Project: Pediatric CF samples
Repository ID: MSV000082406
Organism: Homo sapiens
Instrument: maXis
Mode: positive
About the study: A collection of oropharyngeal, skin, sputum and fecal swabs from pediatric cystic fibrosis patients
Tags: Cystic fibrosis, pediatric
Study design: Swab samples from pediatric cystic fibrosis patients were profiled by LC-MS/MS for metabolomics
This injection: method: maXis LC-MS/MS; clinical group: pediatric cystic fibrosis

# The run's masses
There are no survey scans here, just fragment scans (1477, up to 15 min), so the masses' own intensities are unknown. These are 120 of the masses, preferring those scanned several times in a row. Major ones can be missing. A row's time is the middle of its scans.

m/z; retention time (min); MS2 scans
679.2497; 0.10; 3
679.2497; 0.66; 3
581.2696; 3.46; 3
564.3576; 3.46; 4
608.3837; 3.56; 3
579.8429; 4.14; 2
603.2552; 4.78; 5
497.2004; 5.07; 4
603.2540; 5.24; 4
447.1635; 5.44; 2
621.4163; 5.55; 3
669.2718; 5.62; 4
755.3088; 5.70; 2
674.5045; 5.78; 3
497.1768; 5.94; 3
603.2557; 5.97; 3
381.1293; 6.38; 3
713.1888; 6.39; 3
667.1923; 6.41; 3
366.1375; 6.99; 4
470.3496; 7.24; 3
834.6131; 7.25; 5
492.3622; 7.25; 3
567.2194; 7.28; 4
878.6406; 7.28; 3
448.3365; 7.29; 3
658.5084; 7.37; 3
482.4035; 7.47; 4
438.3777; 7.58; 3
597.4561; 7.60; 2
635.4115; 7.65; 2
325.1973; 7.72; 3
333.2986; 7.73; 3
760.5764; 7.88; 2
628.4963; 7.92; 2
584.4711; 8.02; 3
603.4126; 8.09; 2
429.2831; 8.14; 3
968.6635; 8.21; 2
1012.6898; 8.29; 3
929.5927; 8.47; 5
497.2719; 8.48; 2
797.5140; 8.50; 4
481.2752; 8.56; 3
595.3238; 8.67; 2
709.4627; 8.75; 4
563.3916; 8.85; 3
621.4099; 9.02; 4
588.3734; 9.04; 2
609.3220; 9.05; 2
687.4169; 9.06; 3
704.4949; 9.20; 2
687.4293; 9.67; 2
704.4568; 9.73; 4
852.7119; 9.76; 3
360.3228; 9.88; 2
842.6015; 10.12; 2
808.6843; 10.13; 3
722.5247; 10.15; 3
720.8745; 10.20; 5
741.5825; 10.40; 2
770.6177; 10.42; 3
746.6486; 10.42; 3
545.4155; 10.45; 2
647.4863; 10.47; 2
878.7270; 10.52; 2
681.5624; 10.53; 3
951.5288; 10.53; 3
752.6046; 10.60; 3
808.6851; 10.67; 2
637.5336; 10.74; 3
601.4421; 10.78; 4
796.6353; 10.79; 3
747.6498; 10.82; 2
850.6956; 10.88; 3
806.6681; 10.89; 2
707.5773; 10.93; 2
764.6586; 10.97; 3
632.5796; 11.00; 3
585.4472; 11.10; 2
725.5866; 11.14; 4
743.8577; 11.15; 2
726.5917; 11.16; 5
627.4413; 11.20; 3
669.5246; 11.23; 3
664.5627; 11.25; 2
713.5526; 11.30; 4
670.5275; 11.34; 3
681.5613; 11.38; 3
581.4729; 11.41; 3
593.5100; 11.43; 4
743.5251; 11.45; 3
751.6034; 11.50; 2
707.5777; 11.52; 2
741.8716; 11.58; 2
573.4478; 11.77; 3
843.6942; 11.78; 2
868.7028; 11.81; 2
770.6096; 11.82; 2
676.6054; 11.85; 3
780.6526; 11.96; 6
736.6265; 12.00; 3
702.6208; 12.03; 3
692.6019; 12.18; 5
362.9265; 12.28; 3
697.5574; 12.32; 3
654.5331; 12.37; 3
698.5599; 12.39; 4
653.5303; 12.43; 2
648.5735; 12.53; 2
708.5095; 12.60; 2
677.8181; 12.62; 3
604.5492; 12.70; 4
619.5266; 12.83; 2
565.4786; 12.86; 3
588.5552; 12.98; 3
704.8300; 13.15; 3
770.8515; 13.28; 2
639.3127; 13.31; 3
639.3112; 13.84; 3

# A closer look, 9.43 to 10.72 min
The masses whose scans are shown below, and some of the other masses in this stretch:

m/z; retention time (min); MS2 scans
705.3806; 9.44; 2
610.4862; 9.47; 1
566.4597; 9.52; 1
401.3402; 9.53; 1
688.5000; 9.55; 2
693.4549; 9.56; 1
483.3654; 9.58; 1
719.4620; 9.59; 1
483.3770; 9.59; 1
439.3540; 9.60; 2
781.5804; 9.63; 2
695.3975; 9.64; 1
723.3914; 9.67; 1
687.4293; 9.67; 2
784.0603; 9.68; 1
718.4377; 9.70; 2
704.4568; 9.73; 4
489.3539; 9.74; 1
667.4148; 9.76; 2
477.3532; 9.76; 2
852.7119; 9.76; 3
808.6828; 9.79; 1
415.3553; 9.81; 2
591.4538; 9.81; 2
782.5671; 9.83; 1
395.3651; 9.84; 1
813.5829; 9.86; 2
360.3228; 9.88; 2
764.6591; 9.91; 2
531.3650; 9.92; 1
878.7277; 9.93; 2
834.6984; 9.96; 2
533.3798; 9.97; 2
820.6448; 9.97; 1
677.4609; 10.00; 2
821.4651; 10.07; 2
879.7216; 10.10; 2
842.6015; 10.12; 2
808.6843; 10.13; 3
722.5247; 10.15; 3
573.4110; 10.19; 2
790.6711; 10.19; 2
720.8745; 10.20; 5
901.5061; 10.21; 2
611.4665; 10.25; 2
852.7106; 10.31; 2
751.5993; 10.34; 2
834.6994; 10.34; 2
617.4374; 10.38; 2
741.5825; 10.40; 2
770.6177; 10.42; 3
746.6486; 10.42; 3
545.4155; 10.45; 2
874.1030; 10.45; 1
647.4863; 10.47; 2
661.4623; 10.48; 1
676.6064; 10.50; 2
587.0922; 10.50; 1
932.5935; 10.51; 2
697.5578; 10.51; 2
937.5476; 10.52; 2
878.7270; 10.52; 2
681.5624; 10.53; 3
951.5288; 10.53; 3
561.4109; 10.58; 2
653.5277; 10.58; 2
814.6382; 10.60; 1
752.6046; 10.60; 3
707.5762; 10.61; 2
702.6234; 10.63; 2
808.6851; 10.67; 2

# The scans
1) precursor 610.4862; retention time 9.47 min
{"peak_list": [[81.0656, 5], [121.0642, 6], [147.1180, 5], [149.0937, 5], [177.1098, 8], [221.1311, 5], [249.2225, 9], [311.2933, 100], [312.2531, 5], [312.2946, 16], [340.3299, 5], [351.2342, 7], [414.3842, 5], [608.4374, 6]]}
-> [M+NH4]+ of C32H64O9; a weak lead is CCCCCCCCCCCCCCCCCC(=O)OCCOCCOCCOCCOCCOCCOCCO or something close to it. This scan alone may not settle the call.
Peaks: 121.0642 C8H9O+; 221.1311 C17H17+; 311.2933 C20H39O2+; 312.2531 C18H34NO3+

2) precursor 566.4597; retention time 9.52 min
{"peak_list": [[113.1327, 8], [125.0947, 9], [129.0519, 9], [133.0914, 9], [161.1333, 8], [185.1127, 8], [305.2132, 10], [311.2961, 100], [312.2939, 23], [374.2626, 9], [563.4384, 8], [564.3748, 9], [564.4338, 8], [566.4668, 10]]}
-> Small ions: 113.1327 C8H17+.

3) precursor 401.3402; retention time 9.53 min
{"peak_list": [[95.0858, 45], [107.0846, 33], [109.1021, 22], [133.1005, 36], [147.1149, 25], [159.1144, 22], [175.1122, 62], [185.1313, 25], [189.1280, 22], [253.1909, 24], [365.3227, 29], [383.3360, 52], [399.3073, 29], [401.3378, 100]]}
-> Composition C27H45O2+; not identified further.

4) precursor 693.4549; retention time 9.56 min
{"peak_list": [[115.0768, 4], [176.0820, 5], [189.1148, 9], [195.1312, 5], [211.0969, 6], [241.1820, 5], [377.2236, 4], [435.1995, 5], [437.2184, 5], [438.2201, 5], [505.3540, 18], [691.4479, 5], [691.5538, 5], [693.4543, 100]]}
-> Composition C37H66NaO10+; not identified further. This scan alone may not settle the call.

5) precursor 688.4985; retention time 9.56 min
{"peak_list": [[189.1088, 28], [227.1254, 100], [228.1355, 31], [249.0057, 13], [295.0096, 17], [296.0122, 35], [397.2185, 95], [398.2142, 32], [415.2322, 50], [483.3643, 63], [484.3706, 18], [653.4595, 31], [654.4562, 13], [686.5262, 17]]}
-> Composition C37H70NO10+; not identified further. This scan alone may not settle the call.

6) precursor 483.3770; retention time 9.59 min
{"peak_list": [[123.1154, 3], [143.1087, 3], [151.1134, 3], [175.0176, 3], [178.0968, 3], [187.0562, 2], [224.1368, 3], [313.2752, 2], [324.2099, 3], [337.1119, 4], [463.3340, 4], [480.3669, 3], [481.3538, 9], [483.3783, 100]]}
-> Tentative composition C30H52NaO3+. This scan alone may not settle the call.

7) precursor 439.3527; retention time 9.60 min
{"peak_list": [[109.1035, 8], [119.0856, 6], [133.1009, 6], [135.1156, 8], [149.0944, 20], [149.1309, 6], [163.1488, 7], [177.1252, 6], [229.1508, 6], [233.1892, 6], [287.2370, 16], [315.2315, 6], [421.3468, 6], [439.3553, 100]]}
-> Small ions: 135.1156 C10H15+, 133.1009 C10H13+, 119.0856 C9H11+.

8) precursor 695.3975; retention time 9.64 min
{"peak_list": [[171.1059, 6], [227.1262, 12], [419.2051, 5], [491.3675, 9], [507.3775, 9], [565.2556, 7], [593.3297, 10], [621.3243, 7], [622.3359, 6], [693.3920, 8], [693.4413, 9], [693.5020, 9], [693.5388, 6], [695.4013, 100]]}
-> Unknown.

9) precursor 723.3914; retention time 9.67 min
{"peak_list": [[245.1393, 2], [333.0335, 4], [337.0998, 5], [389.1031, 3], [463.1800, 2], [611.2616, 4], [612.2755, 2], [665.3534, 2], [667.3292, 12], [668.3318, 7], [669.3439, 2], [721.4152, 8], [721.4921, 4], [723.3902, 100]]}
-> Neutral losses: C4H8 to 667.3292.

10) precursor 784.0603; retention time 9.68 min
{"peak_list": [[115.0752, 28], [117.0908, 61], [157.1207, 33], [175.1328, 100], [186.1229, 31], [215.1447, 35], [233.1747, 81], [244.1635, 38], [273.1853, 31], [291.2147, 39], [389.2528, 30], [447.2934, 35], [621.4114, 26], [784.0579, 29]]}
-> Small ions: 117.0908 C6H13O2+, 115.0752 C6H11O2+.

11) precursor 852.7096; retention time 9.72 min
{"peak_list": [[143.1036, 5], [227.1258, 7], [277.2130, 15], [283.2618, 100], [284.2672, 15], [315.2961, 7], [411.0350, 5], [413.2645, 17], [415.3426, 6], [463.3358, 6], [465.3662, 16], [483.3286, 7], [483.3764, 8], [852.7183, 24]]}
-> Tentative composition C54H94NO6+.
Peaks: 283.2618 C18H35O2+; 463.3358 C35H43+

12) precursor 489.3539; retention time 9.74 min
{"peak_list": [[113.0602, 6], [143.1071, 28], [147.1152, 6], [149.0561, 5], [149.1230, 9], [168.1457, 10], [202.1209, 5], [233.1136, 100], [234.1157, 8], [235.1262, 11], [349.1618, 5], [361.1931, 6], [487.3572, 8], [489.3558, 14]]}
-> Likely formula C28H50O5 ([M+Na]+, ion C28H50NaO5+). This scan alone may not settle the call.
Peaks: 113.0602 C6H9O2+; 143.1071 C8H15O2+; 149.0561 C7H10NaO2+; 233.1136 C12H18NaO3+; 489.3558 C28H50NaO5+ precursor

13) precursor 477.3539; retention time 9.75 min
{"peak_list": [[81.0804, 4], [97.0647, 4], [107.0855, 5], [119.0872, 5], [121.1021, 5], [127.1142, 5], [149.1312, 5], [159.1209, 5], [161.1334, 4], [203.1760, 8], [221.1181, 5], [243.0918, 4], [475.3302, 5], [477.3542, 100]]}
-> Tentative composition C29H49O5+. This scan alone may not settle the call.

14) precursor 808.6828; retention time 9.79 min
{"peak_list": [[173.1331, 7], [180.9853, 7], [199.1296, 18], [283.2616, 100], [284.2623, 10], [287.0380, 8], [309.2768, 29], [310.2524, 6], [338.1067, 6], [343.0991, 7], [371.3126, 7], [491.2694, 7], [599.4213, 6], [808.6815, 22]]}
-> [M+NH4]+ of C45H90O10; a weak lead is CCCCCCCCCCCCCCCC(=O)OCCOCCOCCOCCOCCOCCOCCOCCOCCCCCCCCCCCCC or something close to it. This scan alone may not settle the call.
Peaks: 283.2616 C18H35O2+; 309.2768 C20H37O2+; 310.2524 C22H32N+; 371.3126 C22H43O4+; 808.6815 C45H94NO10+ precursor

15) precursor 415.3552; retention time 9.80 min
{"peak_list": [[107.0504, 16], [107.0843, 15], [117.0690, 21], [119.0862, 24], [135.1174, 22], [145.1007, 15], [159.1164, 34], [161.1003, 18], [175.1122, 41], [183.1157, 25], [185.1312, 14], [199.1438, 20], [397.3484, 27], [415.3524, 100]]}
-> Small ions: 159.1164 C12H15+, 145.1007 C11H13+, 117.0690 C9H9+.

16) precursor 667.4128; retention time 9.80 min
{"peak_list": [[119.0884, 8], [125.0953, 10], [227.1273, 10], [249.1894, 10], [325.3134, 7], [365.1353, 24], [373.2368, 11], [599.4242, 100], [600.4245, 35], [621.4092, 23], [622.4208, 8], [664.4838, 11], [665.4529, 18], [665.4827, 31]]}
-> Tentative composition C38H60NaO8+. This scan alone may not settle the call.
Peaks: 125.0953 C8H13O+; 227.1273 C12H19O4+; 365.1353 C20H22NaO5+; 373.2368 C23H33O4+; 621.4092 C37H58NaO6+ (loss of CH2O2)

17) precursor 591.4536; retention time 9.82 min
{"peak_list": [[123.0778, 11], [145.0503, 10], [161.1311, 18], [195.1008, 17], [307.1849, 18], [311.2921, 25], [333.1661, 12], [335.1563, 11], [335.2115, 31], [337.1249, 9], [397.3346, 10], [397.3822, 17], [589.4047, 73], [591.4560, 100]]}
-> Not annotated.

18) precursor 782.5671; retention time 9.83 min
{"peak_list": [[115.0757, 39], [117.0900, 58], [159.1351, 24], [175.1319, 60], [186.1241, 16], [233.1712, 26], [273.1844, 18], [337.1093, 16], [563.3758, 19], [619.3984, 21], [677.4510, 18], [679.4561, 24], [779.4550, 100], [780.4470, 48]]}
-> Tentative composition C44H81NO8P+.

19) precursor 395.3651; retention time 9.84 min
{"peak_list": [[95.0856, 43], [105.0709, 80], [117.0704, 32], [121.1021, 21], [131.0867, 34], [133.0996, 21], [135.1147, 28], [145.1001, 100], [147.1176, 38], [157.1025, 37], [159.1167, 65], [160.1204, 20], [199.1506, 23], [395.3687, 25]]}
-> Tentative composition C29H47+.

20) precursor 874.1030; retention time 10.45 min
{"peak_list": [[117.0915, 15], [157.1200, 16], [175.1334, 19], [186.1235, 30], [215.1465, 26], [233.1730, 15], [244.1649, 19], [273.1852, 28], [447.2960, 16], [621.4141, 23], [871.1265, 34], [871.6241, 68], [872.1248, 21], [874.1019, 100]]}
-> Small ions: 117.0915 C6H13O2+.

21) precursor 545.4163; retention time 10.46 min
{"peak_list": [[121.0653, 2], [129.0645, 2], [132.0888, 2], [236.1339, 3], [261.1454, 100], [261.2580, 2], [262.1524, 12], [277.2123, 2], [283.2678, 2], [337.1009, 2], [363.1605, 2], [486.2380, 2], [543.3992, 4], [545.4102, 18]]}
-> Likely formula C32H58O5 ([M+Na]+, ion C32H58NaO5+).
Possible structures for C32H58O5 [M+Na]+ (probability): 0.04 CCCCCCCCCCCCCCCCCC(=O)OC1CCC(C)C23OC(C)C(CC(O)C12C)C3O (in silico); 0.03 CCCCCCCCCCCCCCCCCC(=O)OC1CCC(O)C2CC(=O)OC(C)CCCCC12 (in silico); 0.03 CCCCCCCCCCCCCCCCCOC1OC2OC3(C)CCC4C(C)CCC(C1C)C24OO3 (in silico); 0.90 not listed
Peaks: 261.1454 C14H22NaO3+; 545.4102 C32H58NaO5+ precursor

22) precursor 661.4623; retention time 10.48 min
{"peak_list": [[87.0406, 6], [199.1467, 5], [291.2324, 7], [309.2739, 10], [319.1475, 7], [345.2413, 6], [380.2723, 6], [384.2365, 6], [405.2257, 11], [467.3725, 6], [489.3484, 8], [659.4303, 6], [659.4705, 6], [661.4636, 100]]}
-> Tentative composition C37H66NaO8+.

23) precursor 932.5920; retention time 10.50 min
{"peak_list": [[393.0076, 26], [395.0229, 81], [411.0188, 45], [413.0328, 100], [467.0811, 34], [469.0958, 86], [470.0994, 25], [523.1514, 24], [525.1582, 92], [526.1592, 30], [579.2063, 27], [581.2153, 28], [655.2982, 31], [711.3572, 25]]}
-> Unknown.

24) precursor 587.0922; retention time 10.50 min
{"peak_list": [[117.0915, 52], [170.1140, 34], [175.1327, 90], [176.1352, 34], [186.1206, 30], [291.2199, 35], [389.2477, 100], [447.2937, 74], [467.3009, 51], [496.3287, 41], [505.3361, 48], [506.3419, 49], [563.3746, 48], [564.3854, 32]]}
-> Small ions: 117.0915 C6H13O2+.

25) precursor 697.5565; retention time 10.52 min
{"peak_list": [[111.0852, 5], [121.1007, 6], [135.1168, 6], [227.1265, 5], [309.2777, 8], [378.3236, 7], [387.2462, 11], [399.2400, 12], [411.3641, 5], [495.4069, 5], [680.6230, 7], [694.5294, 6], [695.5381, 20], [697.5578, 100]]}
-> Small ions: 135.1168 C10H15+, 121.1007 C9H13+.

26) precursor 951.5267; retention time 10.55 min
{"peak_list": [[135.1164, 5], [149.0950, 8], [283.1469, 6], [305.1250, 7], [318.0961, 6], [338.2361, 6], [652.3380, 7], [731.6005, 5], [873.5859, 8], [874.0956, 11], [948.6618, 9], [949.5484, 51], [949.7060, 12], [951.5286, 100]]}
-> Small ions: 135.1164 C10H15+.

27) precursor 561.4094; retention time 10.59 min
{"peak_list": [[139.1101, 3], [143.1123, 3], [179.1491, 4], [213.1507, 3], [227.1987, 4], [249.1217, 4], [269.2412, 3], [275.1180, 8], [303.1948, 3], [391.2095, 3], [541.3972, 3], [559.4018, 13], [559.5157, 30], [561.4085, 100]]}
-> No confident match or formula.

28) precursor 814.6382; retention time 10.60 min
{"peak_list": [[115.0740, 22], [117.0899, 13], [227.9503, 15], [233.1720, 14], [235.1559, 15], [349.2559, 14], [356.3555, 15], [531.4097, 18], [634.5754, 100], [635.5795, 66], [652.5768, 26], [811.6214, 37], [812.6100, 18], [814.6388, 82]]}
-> Likely the lipid HexCer 40:2;O4 (C46H87NO10, [M+H]+).
Peaks: 117.0899 C6H13O2+; 235.1559 C14H21NO2+•; 349.2559 C18H37O6+; 634.5754 C40H76NO4+ (loss of C6H12O6); 652.5768 C44H76O3+•; 814.6388 C46H88NO10+ precursor

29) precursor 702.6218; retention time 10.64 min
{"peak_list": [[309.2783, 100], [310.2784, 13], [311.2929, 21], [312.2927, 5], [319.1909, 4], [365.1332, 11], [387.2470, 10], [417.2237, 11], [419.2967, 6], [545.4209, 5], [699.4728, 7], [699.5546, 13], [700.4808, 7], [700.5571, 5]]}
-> Ranked ion formulas (unconfirmed): C41H84NO7+ 0.52. Under C41H84NO7+: fragment formulas: 311.2929 C20H39O2+, 309.2783 C20H37O2+.

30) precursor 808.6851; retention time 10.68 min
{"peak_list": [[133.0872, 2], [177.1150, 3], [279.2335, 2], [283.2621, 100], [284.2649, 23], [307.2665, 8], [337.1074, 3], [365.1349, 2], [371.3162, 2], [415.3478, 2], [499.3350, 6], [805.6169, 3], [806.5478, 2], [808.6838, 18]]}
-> [M+NH4]+ of C45H90O10; a weak lead is CCCCCCCCCCCCCCCC(=O)OCCOCCOCCOCCOCCOCCOCCOCCOCCCCCCCCCCCCC or something close to it. This scan alone may not settle the call.
Peaks: 283.2621 C18H35O2+; 808.6838 C45H94NO10+ precursor

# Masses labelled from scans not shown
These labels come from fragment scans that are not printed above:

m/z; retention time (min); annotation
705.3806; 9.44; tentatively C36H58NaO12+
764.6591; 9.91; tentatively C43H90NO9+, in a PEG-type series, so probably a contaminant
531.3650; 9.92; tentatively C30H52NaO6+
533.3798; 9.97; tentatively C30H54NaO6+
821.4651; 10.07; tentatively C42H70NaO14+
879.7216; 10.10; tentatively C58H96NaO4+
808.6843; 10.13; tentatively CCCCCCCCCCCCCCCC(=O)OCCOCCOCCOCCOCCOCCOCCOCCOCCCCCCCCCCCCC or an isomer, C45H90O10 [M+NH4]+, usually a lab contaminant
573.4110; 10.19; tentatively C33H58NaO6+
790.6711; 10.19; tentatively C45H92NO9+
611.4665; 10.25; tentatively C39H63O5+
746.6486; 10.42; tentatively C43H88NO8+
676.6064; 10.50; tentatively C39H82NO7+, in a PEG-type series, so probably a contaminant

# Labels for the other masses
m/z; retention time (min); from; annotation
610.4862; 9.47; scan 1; tentatively CCCCCCCCCCCCCCCCCC(=O)OCCOCCOCCOCCOCCOCCOCCO or an isomer, C32H64O9 [M+NH4]+, usually a lab contaminant
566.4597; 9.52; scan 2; unknown
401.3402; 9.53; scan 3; probably C27H45O2+
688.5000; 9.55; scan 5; probably C37H70NO10+
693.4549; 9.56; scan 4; probably C37H66NaO10+
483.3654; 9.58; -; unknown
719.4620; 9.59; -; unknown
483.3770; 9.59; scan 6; tentatively C30H52NaO3+
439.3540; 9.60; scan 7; unknown
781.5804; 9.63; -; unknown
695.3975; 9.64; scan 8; unknown
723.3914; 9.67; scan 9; unknown
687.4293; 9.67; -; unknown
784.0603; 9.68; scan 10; unknown
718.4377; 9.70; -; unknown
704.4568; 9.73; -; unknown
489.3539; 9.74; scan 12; probably C28H50O5 [M+Na]+
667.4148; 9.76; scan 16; tentatively C38H60NaO8+
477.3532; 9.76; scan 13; tentatively C29H49O5+
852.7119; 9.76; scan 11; tentatively C54H94NO6+, in a PEG-type series, so probably a contaminant
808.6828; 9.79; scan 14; tentatively CCCCCCCCCCCCCCCC(=O)OCCOCCOCCOCCOCCOCCOCCOCCOCCCCCCCCCCCCC or an isomer, C45H90O10 [M+NH4]+, usually a lab contaminant
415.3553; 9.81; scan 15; unknown
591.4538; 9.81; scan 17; unknown
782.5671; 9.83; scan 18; tentatively C44H81NO8P+
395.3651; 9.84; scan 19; tentatively C29H47+
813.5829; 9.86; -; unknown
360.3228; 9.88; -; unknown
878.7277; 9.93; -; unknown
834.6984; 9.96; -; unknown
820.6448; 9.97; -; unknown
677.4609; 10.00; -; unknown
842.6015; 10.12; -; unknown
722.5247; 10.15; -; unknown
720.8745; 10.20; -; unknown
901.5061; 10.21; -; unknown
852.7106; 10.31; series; probably a PEG-type polymer or detergent, one of a series with steps of C2H4O
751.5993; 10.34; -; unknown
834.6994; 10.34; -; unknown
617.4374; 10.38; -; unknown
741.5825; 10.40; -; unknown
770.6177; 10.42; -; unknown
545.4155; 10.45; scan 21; probably C32H58O5 [M+Na]+
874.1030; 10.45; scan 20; unknown
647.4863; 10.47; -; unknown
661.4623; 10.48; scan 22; tentatively C37H66NaO8+
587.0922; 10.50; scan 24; unknown
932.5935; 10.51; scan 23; unknown
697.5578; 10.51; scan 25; unknown
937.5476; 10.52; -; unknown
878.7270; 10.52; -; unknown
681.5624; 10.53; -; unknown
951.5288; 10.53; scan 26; unknown
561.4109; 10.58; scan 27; unknown
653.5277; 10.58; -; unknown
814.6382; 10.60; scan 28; likely HexCer 40:2;O4, C46H87NO10 [M+H]+
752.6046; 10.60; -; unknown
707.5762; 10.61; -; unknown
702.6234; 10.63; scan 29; unknown
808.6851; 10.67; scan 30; tentatively CCCCCCCCCCCCCCCC(=O)OCCOCCOCCOCCOCCOCCOCCOCCOCCCCCCCCCCCCC or an isomer, C45H90O10 [M+NH4]+, usually a lab contaminant